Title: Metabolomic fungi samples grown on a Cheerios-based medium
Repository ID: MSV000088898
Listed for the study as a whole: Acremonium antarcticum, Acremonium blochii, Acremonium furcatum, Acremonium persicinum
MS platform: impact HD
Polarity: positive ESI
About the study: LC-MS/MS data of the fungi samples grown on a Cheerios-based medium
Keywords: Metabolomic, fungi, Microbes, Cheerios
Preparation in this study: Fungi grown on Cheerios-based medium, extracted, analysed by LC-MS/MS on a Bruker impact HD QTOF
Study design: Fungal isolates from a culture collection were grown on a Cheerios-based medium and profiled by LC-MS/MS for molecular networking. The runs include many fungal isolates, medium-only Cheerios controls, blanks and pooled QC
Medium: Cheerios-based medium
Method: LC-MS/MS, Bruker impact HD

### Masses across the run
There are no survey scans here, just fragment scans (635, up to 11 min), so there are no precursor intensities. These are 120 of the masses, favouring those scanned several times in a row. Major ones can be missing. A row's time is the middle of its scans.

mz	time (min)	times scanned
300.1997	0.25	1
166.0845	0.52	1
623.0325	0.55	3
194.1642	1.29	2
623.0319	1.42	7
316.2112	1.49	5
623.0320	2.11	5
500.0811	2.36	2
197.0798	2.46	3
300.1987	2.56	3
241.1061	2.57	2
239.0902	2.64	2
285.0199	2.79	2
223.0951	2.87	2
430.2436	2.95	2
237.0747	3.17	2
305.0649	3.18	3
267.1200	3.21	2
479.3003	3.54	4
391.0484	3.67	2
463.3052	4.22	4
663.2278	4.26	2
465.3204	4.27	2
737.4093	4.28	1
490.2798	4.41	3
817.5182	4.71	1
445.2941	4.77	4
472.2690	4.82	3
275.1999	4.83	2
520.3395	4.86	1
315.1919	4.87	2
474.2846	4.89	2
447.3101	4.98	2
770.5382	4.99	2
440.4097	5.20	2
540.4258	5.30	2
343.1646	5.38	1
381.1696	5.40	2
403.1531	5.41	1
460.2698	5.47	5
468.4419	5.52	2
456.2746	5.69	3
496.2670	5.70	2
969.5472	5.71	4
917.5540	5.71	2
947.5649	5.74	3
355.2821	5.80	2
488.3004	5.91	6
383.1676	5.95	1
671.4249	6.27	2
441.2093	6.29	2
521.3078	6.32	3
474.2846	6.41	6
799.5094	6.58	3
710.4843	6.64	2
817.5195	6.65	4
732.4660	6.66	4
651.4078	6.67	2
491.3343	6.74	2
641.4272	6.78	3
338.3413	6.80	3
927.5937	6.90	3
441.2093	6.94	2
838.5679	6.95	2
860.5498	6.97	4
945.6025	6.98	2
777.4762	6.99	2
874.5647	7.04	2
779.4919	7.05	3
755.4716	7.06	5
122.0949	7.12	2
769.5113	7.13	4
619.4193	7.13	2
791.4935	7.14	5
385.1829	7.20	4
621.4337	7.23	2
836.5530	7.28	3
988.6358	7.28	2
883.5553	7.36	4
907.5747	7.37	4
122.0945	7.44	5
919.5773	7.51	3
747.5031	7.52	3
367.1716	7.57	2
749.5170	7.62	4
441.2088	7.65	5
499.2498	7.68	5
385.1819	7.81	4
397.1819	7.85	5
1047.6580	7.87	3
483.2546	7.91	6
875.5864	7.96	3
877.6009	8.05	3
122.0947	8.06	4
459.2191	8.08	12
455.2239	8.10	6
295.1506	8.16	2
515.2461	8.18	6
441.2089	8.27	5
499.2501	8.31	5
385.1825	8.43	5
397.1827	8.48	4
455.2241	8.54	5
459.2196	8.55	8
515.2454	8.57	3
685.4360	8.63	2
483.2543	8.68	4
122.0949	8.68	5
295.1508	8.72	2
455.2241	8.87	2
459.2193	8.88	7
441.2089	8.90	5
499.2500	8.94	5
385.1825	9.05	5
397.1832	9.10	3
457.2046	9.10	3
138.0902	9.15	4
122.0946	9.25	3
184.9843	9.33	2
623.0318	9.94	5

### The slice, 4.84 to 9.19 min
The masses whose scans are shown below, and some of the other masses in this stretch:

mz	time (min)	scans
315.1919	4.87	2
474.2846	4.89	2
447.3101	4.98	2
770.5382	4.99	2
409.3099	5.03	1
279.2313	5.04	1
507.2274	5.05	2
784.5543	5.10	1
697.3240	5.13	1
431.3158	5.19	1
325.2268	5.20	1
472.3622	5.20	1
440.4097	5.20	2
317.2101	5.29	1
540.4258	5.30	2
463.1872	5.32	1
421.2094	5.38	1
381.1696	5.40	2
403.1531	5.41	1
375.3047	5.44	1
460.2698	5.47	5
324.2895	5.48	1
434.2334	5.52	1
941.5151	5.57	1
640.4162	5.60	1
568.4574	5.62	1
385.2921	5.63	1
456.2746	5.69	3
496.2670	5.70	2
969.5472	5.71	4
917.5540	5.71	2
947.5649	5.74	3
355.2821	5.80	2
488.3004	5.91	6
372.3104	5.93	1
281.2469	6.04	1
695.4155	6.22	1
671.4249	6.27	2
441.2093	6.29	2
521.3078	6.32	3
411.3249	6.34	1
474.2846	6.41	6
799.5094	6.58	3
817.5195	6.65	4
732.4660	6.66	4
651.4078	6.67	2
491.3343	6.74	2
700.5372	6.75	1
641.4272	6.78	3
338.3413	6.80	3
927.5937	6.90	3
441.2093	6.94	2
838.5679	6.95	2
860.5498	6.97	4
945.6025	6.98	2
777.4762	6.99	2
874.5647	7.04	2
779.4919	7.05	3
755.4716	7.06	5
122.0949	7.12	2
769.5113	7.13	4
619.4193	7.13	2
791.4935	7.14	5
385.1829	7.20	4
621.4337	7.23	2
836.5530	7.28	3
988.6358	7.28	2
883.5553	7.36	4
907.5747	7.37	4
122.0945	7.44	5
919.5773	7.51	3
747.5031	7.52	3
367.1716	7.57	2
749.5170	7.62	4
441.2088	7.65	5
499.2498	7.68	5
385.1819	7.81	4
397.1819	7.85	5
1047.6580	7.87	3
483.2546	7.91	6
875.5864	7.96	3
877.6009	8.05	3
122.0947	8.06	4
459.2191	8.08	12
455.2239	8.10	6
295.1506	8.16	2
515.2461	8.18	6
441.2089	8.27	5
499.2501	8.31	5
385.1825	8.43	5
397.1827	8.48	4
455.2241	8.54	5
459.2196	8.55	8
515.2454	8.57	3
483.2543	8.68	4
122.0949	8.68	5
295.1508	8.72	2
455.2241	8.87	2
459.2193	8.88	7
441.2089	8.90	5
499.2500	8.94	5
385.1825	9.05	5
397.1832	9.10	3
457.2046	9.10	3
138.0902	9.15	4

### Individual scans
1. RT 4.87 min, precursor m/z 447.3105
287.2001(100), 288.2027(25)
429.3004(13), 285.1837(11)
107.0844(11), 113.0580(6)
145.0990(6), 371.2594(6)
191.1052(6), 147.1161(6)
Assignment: C27H43O5+; most likely C27H42O5 as [M+H]+. No structure assigned. (p = 0.84).
Peaks:
- 287.2001 C19H27O2+ (C8H16O3 lost)
- 285.1837 C19H25O2+ (C8H18O3 lost)
- 191.1052 C12H15O2+
- 147.1161 C11H15+
- 145.0990 C11H13+
- 113.0580 C6H9O2+
- 107.0844 C8H11+

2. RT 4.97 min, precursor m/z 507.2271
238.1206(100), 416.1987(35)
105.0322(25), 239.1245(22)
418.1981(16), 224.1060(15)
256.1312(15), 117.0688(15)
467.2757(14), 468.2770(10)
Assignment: Tentatively Asperphenamate, O=C(NC(COC(=O)C(Cc1ccccc1)NC(=O)c1ccccc1)Cc1ccccc1)c1ccccc1 (C32H30N2O4, [M+H]+). (p = 0.58). Likely class: Carboxylic acids and derivatives.
Possible structures for C32H30N2O4 [M+H]+ (probability):
- Asperphenamate, O=C(NC(COC(=O)C(Cc1ccccc1)NC(=O)c1ccccc1)Cc1ccccc1)c1ccccc1 58%
- Aurantiamide benzoate, O=C(NC(Cc1ccccc1)C(=O)NC(COC(=O)c1ccccc1)Cc1ccccc1)c1ccccc1 8%
- not listed 34%
Peaks:
- 418.1981 C26H28NO4+ (C6H3N lost)
- 416.1987 C30H26NO+ (C2H5NO3 lost)
- 256.1312 C16H18NO2+
- 238.1206 C16H16NO+
- 224.1060 C15H14NO+
- 117.0688 C9H9+
- 105.0322 C7H5O+

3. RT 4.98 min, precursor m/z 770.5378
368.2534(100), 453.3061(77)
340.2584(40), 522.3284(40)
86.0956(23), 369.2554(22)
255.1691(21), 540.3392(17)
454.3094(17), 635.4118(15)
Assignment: [M+H]+ of C38H71N7O9; a weak lead is CCCCCCCC(=O)NCC(=O)NC(C)C(=O)NC(CC(C)C)C(=O)NC(C)(C)C(=O)NC(CO)C(=O)NC(C(=O)NC(CO)CC(C)C)C(C)CC or something close to it. (p = 0.52).
Possible structures for C38H71N7O9 [M+H]+ (probability):
- CCCCCCCC(=O)NCC(=O)NC(C)C(=O)NC(CC(C)C)C(=O)NC(C)(C)C(=O)NC(CO)C(=O)NC(C(=O)NC(CO)CC(C)C)C(C)CC 23%
- not listed 77%
Peaks:
- 540.3392 C28H48N2O8+•
- 522.3284 C28H46N2O7+•
- 453.3061 C23H41N4O5+
- 255.1691 C13H23N2O3+
- 86.0956 C5H12N+

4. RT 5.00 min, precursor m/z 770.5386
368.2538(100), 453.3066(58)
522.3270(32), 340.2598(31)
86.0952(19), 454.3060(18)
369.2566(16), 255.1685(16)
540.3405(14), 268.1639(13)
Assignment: [M+H]+ of C38H71N7O9; a weak lead is CCCCCCCC(=O)NCC(=O)NC(C)C(=O)NC(CC(C)C)C(=O)NC(C)(C)C(=O)NC(CO)C(=O)NC(C(=O)NC(CO)CC(C)C)C(C)CC or something close to it. (p = 0.52).
Possible structures for C38H71N7O9 [M+H]+ (probability):
- CCCCCCCC(=O)NCC(=O)NC(C)C(=O)NC(CC(C)C)C(=O)NC(C)(C)C(=O)NC(CO)C(=O)NC(C(=O)NC(CO)CC(C)C)C(C)CC 23%
- not listed 77%
Peaks:
- 522.3270 C26H44N5O6+
- 454.3060 C20H44N3O8+
- 453.3066 C23H41N4O5+
- 340.2598 C23H34NO+
- 268.1639 C13H22N3O3+
- 255.1685 C13H23N2O3+
- 86.0952 C5H12N+

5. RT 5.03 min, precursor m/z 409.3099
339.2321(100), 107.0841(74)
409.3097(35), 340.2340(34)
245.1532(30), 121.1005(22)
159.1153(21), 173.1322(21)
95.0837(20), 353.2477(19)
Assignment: Ion formula probably C28H41O2+. (p = 0.57).
Peaks:
- 409.3097 precursor
- 245.1532 C16H21O2+ (C12H20 lost)
- 173.1322 C13H17+
- 159.1153 C12H15+
- 121.1005 C9H13+
- 107.0841 C8H11+
- 95.0837 C7H11+

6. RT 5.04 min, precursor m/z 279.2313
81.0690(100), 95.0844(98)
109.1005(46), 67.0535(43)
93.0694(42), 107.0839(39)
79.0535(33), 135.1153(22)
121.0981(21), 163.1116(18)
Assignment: Ion formula C18H31O2+; adduct and structure open. (p = 1.00). Likely class: Fatty Acyls.
Peaks:
- 135.1153 C10H15+ (C8H16O2 lost)
- 109.1005 C8H13+ (C10H18O2 lost)
- 107.0839 C8H11+ (C10H20O2 lost)
- 95.0844 C7H11+ (C11H20O2 lost)
- 93.0694 C7H9+ (C11H22O2 lost)
- 81.0690 C6H9+ (C12H22O2 lost)
- 79.0535 C6H7+
- 67.0535 C5H7+

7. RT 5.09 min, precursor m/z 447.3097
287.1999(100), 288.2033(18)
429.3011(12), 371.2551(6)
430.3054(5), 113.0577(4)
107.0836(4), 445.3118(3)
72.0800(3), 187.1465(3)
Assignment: C27H43O5+; most likely C27H42O5 as [M+H]+. No structure assigned. (p = 0.79). Likely class: Steroids and steroid derivatives.
Peaks:
- 371.2551 C24H35O3+ (C3H8O2 lost)
- 287.1999 C19H27O2+ (C8H16O3 lost)
- 113.0577 C6H9O2+

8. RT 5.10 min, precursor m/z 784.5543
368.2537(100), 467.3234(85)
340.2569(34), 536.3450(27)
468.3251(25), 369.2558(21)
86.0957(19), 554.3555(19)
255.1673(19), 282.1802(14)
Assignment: [M+H]+ of C39H73N7O9; a weak lead is CCCCCCCC(=O)NCC(=O)NC(C)C(=O)NC(CC(C)C)C(=O)NC(C)(CC)C(=O)NC(CO)C(=O)NC(C(=O)NC(CO)CC(C)C)C(C)CC or something close to it. (p = 0.52). Likely class: Polypeptides.
Possible structures for C39H73N7O9 [M+H]+ (probability):
- CCCCCCCC(=O)NCC(=O)NC(C)C(=O)NC(CC(C)C)C(=O)NC(C)(CC)C(=O)NC(CO)C(=O)NC(C(=O)NC(CO)CC(C)C)C(C)CC 26%
- not listed 74%
Peaks:
- 467.3234 C26H45NO6+•
- 340.2569 C18H34N3O3+
- 255.1673 C13H23N2O3+
- 86.0957 C5H12N+

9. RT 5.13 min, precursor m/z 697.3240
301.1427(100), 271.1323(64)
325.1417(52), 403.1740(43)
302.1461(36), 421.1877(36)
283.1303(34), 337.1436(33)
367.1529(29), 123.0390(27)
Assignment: Tentatively Stromemycin, CCCC=CC=CCCc1cc(OC(=O)c2c(CCC=CC=CCCC)cc(O)c(C3OC(CO)C(O)C(O)C3O)c2O)cc(O)c1C(=O)O (C38H48O12, [M+H]+). (p = 0.57).
Possible structures for C38H48O12 [M+H]+ (probability):
- Stromemycin, CCCC=CC=CCCc1cc(OC(=O)c2c(CCC=CC=CCCC)cc(O)c(C3OC(CO)C(O)C(O)C3O)c2O)cc(O)c1C(=O)O 57%
- CCCC=CC=CCCc1cc(C(=O)O)c(O)cc1OC(=O)c1c(CCC=CC=CCCC)cc(O)c(C2OC(CO)C(O)C(O)C2O)c1O 4%
- not listed 39%
Peaks:
- 403.1740 C22H27O7+
- 367.1529 C22H23O5+
- 325.1417 C20H21O4+
- 301.1427 C18H21O4+
- 283.1303 C18H19O3+
- 271.1323 C17H19O3+

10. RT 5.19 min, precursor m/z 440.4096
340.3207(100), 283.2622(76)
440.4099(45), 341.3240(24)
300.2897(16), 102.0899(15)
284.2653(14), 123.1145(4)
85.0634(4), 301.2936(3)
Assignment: C27H54NO3+; most likely C27H53NO3 as [M+H]+. No structure assigned.

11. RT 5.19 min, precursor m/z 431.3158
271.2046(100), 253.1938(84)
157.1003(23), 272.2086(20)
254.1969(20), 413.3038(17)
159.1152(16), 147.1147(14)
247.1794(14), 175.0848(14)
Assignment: Level 3: related to the [M+H]+ ion of diosgenin, CC1CCC2(OC1)OC1CC3C4CC=C5CC(O)CCC5(C)C4CCC3(C)C1C2C, with +O (+15.9949 Da). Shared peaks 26, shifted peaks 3. Likely C27H42O4, observed as [M+H]+. Suggests an extra oxygen (hydroxylated or oxidized form). The link is tentative.
Peaks:
- 271.2046 C19H27O+ (C8H16O3 lost)
- 253.1938 C19H25+ (C8H18O4 lost)
- 159.1152 C12H15+
- 157.1003 C12H13+
- 147.1147 C11H15+

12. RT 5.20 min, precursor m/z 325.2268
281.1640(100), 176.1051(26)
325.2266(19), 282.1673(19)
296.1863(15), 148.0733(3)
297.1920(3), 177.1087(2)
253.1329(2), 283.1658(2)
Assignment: Ion formula C21H29N2O+; adduct and structure open. (p = 1.00). Likely class: Benzene and substituted derivatives.
Peaks:
- 325.2266 precursor
- 296.1863 C19H24N2O+•
- 281.1640 C18H21N2O+ (C3H8 lost)
- 176.1051 C11H14NO+ (C10H15N lost)

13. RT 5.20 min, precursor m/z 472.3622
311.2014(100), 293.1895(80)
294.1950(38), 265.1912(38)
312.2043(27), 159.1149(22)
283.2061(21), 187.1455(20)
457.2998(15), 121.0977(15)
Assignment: Ion formula probably C26H50NO6+. This ion alone may not settle the call. Some main peaks are unassigned, so the spectrum may be mixed.

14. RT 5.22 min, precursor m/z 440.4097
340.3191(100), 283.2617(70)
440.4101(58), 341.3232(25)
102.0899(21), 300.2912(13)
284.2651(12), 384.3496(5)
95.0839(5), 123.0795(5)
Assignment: Formula candidates: C27H54NO3+ 0.84. Top candidate: [M+H]+ of C27H53NO3. Under C27H54NO3+: peaks explained: 340.3191 C21H42NO2+, 283.2617 C18H35O2+, 123.0795 C8H11O+, 102.0899 C5H12NO+, 95.0839 C7H11+.

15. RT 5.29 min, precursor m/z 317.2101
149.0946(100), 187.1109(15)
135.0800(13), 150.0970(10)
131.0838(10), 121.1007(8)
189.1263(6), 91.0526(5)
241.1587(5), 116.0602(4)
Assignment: C20H29O3+; most likely C20H28O3 as [M+H]+. No structure assigned. (p = 0.72).
Peaks:
- 189.1263 C13H17O+ (C7H12O2 lost)
- 187.1109 C13H15O+ (C7H14O2 lost)
- 149.0946 C10H13O+ (C10H16O2 lost)
- 135.0800 C9H11O+ (C11H18O2 lost)
- 131.0838 C10H11+ (C10H18O3 lost)
- 121.1007 C9H13+ (C11H16O3 lost)
- 91.0526 C7H7+

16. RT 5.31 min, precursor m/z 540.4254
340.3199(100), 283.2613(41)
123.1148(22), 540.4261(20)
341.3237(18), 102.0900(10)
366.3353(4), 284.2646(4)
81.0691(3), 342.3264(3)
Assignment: C31H58NO6+; most likely C31H57NO6 as [M+H]+. No structure assigned. (p = 0.81). Likely class: Fatty Acyls.
Possible structures for C31H57NO6 [M+H]+ (probability):
- CCCCCCCCCCCCCCCC(=O)OCCN1C(C)(C)CC(OC(=O)CCC(=O)O)CC1(C)C (in silico) 23%
- not listed 77%
Peaks:
- 540.4261 precursor
- 366.3353 C23H44NO2+ (C8H14O4 lost)
- 340.3199 C21H42NO2+
- 283.2613 C18H35O2+
- 123.1148 C9H15+
- 102.0900 C5H12NO+

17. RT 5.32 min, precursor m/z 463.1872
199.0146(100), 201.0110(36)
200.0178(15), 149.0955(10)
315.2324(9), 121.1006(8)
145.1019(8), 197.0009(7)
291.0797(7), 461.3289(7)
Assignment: By mass alone: 149.0955 C10H13O+, 121.1006 C9H13+.

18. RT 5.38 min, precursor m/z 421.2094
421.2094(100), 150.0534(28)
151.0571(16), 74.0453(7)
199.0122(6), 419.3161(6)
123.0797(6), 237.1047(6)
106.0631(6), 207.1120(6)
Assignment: Ion formula probably C23H30N2NaO4+. (p = 0.55).
Peaks:
- 421.2094 precursor
- 150.0534 C8H8NO2+
- 123.0797 C8H11O+

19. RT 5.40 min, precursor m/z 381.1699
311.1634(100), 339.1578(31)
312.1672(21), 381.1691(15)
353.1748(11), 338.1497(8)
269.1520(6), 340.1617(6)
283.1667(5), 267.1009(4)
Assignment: C23H25O5+; most likely C23H24O5 as [M+H]+. No structure assigned. (p = 0.93).
Possible structures for C23H24O5 [M+H]+ (probability):
- rotiorin, CCC(C)C=C(C)C=CC1=CC2=CC3=C(C(C)=O)C(=O)OC3(C)C(=O)C2=CO1 35%
- CCC(C)C=C(C)C=CC1=CC2=CC(=O)C3(C)OC(=O)C(C(C)=O)=C3C2=CO1 20%
- not listed 45%
Peaks:
- 381.1691 precursor
- 339.1578 C21H23O4+ (C2H2O lost)
- 311.1634 C20H23O3+ (C3H2O2 lost)
- 283.1667 C19H23O2+ (C4H2O3 lost)
- 269.1520 C18H21O2+ (C5H4O3 lost)
- 267.1009 C17H15O3+ (C6H10O2 lost)

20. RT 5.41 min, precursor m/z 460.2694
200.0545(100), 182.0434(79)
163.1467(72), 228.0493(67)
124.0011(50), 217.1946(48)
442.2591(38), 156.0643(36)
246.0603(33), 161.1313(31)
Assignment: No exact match. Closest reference: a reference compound, CC=C(C)C1C=CC2CC(C)CC(C)C2C1C(O)=C1C(=O)NC(CC(C)(O)C(=O)O)C1=O ([M+H]+ 446.2537), shifted by +14.0157 (+CH2). 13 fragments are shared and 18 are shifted. Formula C26H37NO6, [M+H]+. The link is tentative.
Peaks:
- 228.0493 C9H10NO6+
- 217.1946 C16H25+
- 200.0545 C8H10NO5+
- 182.0434 C8H8NO4+
- 163.1467 C12H19+
- 161.1313 C12H17+
- 156.0643 C7H10NO3+

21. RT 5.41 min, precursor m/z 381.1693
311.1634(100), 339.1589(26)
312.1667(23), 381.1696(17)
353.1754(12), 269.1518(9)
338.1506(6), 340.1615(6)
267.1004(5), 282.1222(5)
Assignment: C23H25O5+; most likely C23H24O5 as [M+H]+. No structure assigned. (p = 0.93).
Possible structures for C23H24O5 [M+H]+ (probability):
- rotiorin, CCC(C)C=C(C)C=CC1=CC2=CC3=C(C(C)=O)C(=O)OC3(C)C(=O)C2=CO1 35%
- CCC(C)C=C(C)C=CC1=CC2=CC(=O)C3(C)OC(=O)C(C(C)=O)=C3C2=CO1 20%
- not listed 45%
Peaks:
- 381.1696 precursor
- 311.1634 C20H23O3+ (C3H2O2 lost)
- 269.1518 C18H21O2+ (C5H4O3 lost)
- 267.1004 C17H15O3+ (C6H10O2 lost)

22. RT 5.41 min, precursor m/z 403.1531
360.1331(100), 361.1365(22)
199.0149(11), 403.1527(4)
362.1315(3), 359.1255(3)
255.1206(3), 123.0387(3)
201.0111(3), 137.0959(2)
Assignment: Comes out with scan 19, and the two masses fit one molecule, C23H24O5, as [M+H]+ there and [M+Na]+ here. So this ion is probably C23H24NaO5+.

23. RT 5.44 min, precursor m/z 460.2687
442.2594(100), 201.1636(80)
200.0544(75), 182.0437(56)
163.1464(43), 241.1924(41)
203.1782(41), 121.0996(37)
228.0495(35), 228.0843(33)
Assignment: C26H38NO6+; most likely C26H37NO6 as [M+H]+. No structure assigned. (p = 0.77).
Possible structures for C26H37NO6 [M+H]+ (probability):
- CC=C(C)C1C=CC2CC(C)CC(C)C2C1C(O)=C1C(=O)NC(CC(C)(O)C(=O)OC)C1=O 10%
- not listed 90%
Peaks:
- 241.1924 C18H25+
- 228.0843 C10H14NO5+
- 228.0495 C9H10NO6+
- 203.1782 C15H23+
- 200.0544 C8H10NO5+
- 182.0437 C8H8NO4+
- 163.1464 C12H19+
- 121.0996 C9H13+

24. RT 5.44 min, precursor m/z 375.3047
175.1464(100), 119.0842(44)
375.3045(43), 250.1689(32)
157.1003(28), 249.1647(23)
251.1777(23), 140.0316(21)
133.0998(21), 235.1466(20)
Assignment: Formula candidates: C28H39+ 0.76. Under C28H39+: fragment formulas: 251.1777 C19H23+, 235.1466 C18H19+, 175.1464 C13H19+, 157.1003 C12H13+, 133.0998 C10H13+, 119.0842 C9H11+.

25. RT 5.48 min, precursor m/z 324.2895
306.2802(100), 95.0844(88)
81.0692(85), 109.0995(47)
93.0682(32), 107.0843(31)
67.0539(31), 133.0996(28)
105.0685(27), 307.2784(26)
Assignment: Ion formula C20H38NO2+; adduct and structure open. (p = 1.00).
Peaks:
- 133.0996 C10H13+
- 109.0995 C8H13+
- 107.0843 C8H11+
- 105.0685 C8H9+
- 95.0844 C7H11+
- 93.0682 C7H9+
- 81.0692 C6H9+
- 67.0539 C5H7+

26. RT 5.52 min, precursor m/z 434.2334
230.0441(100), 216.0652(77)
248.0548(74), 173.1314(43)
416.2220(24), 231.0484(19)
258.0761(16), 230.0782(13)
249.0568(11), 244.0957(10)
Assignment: C27H32NO4+; most likely C27H31NO4 as [M+H]+. No structure assigned. (p = 0.88).
Possible structures for C27H31NO4 [M+H]+ (probability):
- Ilicicolin H, CC=CC1C(C(=O)c2c(O)ncc(-c3ccc(O)cc3)c2O)C=C(C)C2CCC(C)CC21 50%
- CC1CCC2C(C=CC(C)C2(C)C=CC(=O)c2c(O)c(-c3ccc(O)cc3)c[nH]c2=O)C1 8%
- not listed 42%
Peaks:
- 244.0957 C14H14NO3+ (C13H18O lost)
- 230.0782 C13H12NO3+
- 230.0441 C12H8NO4+
- 216.0652 C12H10NO3+
- 173.1314 C13H17+

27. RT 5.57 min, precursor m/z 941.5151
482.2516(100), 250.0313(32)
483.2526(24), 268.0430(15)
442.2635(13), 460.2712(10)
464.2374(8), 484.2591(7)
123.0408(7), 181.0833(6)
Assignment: Ion formula probably C52H74N2NaO12+. This ion alone may not settle the call. (p = 0.85).
Peaks:
- 460.2712 C19H42NO11+
- 268.0430 C11H10NO7+
- 181.0833 C10H13O3+

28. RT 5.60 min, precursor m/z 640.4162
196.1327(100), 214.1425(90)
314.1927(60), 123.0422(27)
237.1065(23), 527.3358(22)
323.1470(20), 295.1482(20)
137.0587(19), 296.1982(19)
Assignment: Likely Enniatin B, CC(C)C1OC(=O)C(C(C)C)N(C)C(=O)C(C(C)C)OC(=O)C(C(C)C)N(C)C(=O)C(C(C)C)OC(=O)C(C(C)C)N(C)C1=O (C33H57N3O9, [M+H]+). (p = 0.78). Likely class: Peptidomimetics.
Possible structures for C33H57N3O9 [M+H]+ (probability):
- Enniatin B, CC(C)C1OC(=O)C(C(C)C)N(C)C(=O)C(C(C)C)OC(=O)C(C(C)C)N(C)C(=O)C(C(C)C)OC(=O)C(C(C)C)N(C)C1=O 78%
- CCCC1OC(=O)C(C(C)C)N(C)C(=O)C(CCC)OC(=O)C(C(C)C)N(C)C(=O)C(CCC)OC(=O)C(C(C)C)N(C)C1=O 4%
- not listed 18%
Peaks:
- 527.3358 C32H47O6+
- 323.1470 C17H23O6+
- 314.1927 C16H28NO5+
- 296.1982 C20H26NO+
- 295.1482 C11H23N2O7+
- 237.1065 C8H17N2O6+
- 214.1425 C11H20NO3+
- 196.1327 C11H18NO2+
- 137.0587 C8H9O2+

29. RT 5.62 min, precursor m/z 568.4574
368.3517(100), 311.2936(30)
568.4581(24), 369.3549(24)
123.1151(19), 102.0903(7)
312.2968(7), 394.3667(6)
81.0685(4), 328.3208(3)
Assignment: C33H62NO6+; most likely C33H61NO6 as [M+H]+. No structure assigned. (p = 0.85).
Possible structures for C33H61NO6 [M+H]+ (probability):
- CCCCCCCCCCCCCCCCCC(=O)OCCN1C(C)(C)CC(OC(=O)CCC(=O)O)CC1(C)C (in silico) 21%
- not listed 79%
Peaks:
- 568.4581 precursor
- 394.3667 C25H48NO2+ (C8H14O4 lost)
- 368.3517 C23H46NO2+
- 311.2936 C20H39O2+
- 123.1151 C9H15+
- 102.0903 C5H12NO+

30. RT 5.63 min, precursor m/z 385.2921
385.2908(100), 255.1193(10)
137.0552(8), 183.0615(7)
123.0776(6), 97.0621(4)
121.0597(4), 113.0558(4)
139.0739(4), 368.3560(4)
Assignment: Not annotated.

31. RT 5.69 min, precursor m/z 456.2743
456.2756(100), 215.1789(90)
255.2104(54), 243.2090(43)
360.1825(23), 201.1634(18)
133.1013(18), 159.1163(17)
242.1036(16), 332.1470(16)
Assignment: By mass alone: 159.1163 C12H15+.

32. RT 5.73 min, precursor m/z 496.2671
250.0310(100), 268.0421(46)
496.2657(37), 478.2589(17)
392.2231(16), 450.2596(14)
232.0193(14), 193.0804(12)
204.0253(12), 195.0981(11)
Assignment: C27H39NNaO6+; most likely C27H39NO6 as [M+Na]+. No structure assigned. This ion alone may not settle the call. (p = 0.75).
Peaks:
- 496.2657 precursor
- 450.2596 C26H37NNaO4+ (CH2O2 lost)
- 232.0193 C9H7NNaO5+
- 204.0253 C8H7NNaO4+
- 195.0981 C9H16NaO3+

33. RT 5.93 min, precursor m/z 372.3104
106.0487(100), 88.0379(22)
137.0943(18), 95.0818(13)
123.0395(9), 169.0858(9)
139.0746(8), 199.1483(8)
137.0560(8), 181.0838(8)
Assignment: Ion formula C21H42NO4+; adduct and structure open. (p = 0.99). Likely class: Carboxylic acids and derivatives.
Peaks:
- 181.0838 C10H13O3+
- 139.0746 C8H11O2+
- 137.0943 C9H13O+
- 106.0487 C3H8NO3+
- 88.0379 C3H6NO2+

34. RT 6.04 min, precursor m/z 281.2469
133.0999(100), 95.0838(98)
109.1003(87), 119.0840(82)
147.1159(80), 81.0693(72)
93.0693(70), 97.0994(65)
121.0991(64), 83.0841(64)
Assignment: Ion formula C18H33O2+; adduct and structure open. (p = 1.00). Likely class: Fatty Acyls.
Peaks:
- 147.1159 C11H15+
- 133.0999 C10H13+
- 119.0840 C9H11+
- 109.1003 C8H13+ (C10H20O2 lost)
- 97.0994 C7H13+ (C11H20O2 lost)
- 95.0838 C7H11+ (C11H22O2 lost)
- 93.0693 C7H9+ (C11H24O2 lost)
- 83.0841 C6H11+ (C12H22O2 lost)
- 81.0693 C6H9+

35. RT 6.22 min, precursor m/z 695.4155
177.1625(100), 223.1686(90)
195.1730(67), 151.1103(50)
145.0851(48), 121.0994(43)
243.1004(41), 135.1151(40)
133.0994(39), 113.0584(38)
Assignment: Ion formula C41H59O9+; adduct and structure open. (p = 0.92).
Peaks:
- 243.1004 C15H15O3+
- 223.1686 C14H23O2+
- 195.1730 C13H23O+
- 177.1625 C13H21+
- 151.1103 C10H15O+
- 145.0851 C7H13O3+
- 135.1151 C10H15+
- 133.0994 C10H13+
- 121.0994 C9H13+
- 113.0584 C6H9O2+

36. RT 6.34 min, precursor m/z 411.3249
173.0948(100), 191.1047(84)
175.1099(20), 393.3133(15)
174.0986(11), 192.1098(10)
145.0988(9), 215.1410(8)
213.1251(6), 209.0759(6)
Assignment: Ion formula C28H43O2+; adduct and structure open. (p = 1.00). Likely class: Steroids and steroid derivatives.
Peaks:
- 393.3133 C28H41O+ (H2O lost)
- 215.1410 C15H19O+ (C13H24O lost)
- 213.1251 C15H17O+ (C13H26O lost)
- 191.1047 C12H15O2+
- 175.1099 C12H15O+
- 173.0948 C12H13O+

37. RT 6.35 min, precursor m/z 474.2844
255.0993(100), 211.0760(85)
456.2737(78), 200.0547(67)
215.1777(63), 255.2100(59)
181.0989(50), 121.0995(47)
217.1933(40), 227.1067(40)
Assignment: C27H40NO6+; most likely C27H39NO6 as [M+H]+. No structure assigned. (p = 0.76).
Peaks:
- 456.2737 C27H38NO5+ (H2O lost)
- 255.2100 C19H27+
- 255.0993 C16H15O3+
- 217.1933 C16H25+
- 215.1777 C16H23+
- 200.0547 C8H10NO5+
- 181.0989 C14H13+
- 121.0995 C9H13+

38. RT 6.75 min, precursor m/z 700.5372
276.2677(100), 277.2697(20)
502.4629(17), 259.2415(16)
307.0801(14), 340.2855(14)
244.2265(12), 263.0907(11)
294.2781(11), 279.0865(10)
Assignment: Probably HexCer 33:2;O3, C39H73NO9, as [M+H]+. A better scan would help confirm this. (p = 0.85).
Peaks:
- 294.2781 C19H36NO+
- 276.2677 C19H34N+
- 263.0907 C14H15O5+
- 259.2415 C19H31+
- 244.2265 C14H30NO2+

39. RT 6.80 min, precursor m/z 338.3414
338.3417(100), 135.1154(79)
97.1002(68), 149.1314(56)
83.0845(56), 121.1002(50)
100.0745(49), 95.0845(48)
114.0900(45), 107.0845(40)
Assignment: FA 22:1 amide, C22H43NO, [M+H]+ (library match). (fatty acid amide).
Peaks:
- 338.3417 precursor
- 149.1314 C11H17+
- 135.1154 C10H15+
- 121.1002 C9H13+
- 114.0900 C6H12NO+
- 107.0845 C8H11+
- 100.0745 C5H10NO+
- 97.1002 C7H13+
- 95.0845 C7H11+
- 83.0845 C6H11+

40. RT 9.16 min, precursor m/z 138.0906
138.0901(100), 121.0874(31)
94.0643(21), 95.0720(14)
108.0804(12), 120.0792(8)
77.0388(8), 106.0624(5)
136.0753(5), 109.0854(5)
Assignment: C8H12NO+; most likely C8H11NO as [M+H]+. No structure assigned. (p = 0.91).
Peaks:
- 138.0901 precursor
- 121.0874 C8H11N+•
- 120.0792 C8H10N+ (H2O lost)
- 108.0804 C7H10N+ (CH2O lost)
- 94.0643 C6H8N+ (C2H4O lost)
- 77.0388 C6H5+ (C2H7NO lost)

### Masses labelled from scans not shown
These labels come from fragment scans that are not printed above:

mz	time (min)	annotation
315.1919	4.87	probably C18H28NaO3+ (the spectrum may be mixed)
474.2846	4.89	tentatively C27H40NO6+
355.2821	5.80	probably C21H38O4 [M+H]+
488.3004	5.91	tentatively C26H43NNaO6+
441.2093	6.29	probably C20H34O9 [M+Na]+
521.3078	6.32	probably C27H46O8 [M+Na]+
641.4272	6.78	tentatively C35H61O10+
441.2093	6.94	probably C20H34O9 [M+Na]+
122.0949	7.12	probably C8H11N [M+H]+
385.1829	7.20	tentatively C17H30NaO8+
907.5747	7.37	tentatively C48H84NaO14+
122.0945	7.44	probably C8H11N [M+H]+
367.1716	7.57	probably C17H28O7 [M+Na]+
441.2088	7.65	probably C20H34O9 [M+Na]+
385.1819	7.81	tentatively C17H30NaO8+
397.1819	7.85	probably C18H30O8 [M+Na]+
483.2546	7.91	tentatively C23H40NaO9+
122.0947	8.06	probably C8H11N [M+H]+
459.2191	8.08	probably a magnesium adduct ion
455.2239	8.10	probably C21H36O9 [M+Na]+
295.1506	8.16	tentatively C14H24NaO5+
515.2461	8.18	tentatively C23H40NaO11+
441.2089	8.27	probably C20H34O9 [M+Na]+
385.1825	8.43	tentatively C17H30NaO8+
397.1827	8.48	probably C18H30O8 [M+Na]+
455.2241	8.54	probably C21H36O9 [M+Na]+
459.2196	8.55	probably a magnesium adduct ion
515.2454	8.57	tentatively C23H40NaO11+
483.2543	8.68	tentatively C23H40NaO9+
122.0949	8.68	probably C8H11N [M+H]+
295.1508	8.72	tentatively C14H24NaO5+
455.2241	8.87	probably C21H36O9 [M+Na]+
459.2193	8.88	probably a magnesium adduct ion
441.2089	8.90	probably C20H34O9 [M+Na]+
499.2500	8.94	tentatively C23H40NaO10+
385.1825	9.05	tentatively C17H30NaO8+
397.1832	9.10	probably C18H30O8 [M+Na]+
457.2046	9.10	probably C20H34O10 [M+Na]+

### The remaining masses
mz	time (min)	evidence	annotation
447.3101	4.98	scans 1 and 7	probably C27H42O5 [M+H]+
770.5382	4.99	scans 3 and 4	tentatively CCCCCCCC(=O)NCC(=O)NC(C)C(=O)NC(CC(C)C)C(=O)NC(C)(C)C(=O)NC(CO)C(=O)NC(C(=O)NC(CO)CC(C)C)C(C)CC or an isomer, C38H71N7O9 [M+H]+
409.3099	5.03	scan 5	tentatively C28H41O2+
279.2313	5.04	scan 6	C18H31O2+
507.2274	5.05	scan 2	tentatively Asperphenamate, C32H30N2O4 [M+H]+
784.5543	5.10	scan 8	tentatively CCCCCCCC(=O)NCC(=O)NC(C)C(=O)NC(CC(C)C)C(=O)NC(C)(CC)C(=O)NC(CO)C(=O)NC(C(=O)NC(CO)CC(C)C)C(C)CC or an isomer, C39H73N7O9 [M+H]+
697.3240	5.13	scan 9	tentatively Stromemycin, C38H48O12 [M+H]+
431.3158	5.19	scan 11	probably C27H42O4 [M+H]+
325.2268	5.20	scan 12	C21H29N2O+
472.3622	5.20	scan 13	tentatively C26H50NO6+ (the spectrum may be mixed)
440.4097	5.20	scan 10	probably C27H53NO3 [M+H]+
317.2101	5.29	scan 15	probably C20H28O3 [M+H]+
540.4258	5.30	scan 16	probably C31H57NO6 [M+H]+
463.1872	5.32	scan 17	unknown
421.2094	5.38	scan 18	tentatively C23H30N2NaO4+
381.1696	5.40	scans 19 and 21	probably C23H24O5 [M+H]+
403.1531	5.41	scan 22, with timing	probably [M+Na]+ of the molecule that gives 381.1696 (C23H24O5)
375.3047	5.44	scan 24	unknown
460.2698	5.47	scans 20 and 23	probably C26H37NO6 [M+H]+
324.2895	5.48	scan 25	C20H38NO2+
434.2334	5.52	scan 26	probably C27H31NO4 [M+H]+
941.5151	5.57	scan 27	tentatively C52H74N2NaO12+
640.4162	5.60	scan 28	likely Enniatin B, C33H57N3O9 [M+H]+
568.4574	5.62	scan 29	probably C33H61NO6 [M+H]+
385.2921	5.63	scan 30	unknown
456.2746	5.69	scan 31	unknown
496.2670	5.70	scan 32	probably C27H39NO6 [M+Na]+
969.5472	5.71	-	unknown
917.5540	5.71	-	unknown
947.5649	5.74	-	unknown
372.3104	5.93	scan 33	C21H42NO4+
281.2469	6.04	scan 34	C18H33O2+
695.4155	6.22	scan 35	C41H59O9+
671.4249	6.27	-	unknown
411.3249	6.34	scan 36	C28H43O2+
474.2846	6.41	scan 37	probably C27H39NO6 [M+H]+
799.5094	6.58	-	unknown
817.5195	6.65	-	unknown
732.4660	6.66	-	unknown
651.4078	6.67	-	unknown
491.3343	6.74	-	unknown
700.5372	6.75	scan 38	likely HexCer 33:2;O3, C39H73NO9 [M+H]+
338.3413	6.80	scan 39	putatively FA 22:1 amide, C22H43NO [M+H]+, usually a lab contaminant
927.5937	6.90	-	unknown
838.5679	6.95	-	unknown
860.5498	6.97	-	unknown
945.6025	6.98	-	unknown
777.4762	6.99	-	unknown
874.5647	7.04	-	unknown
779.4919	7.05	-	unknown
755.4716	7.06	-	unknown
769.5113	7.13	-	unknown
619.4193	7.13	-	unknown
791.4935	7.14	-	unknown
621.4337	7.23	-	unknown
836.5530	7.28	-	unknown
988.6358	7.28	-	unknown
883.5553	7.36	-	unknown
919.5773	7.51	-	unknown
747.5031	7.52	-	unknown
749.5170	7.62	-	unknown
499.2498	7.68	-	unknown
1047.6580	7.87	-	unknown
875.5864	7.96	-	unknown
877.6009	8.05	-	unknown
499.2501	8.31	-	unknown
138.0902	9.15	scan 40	probably C8H11NO [M+H]+

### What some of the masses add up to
- At 5.40 min, 2 masses probably come from one molecule, C23H24O5: 381.1696 [M+H]+ and 403.1531 [M+Na]+.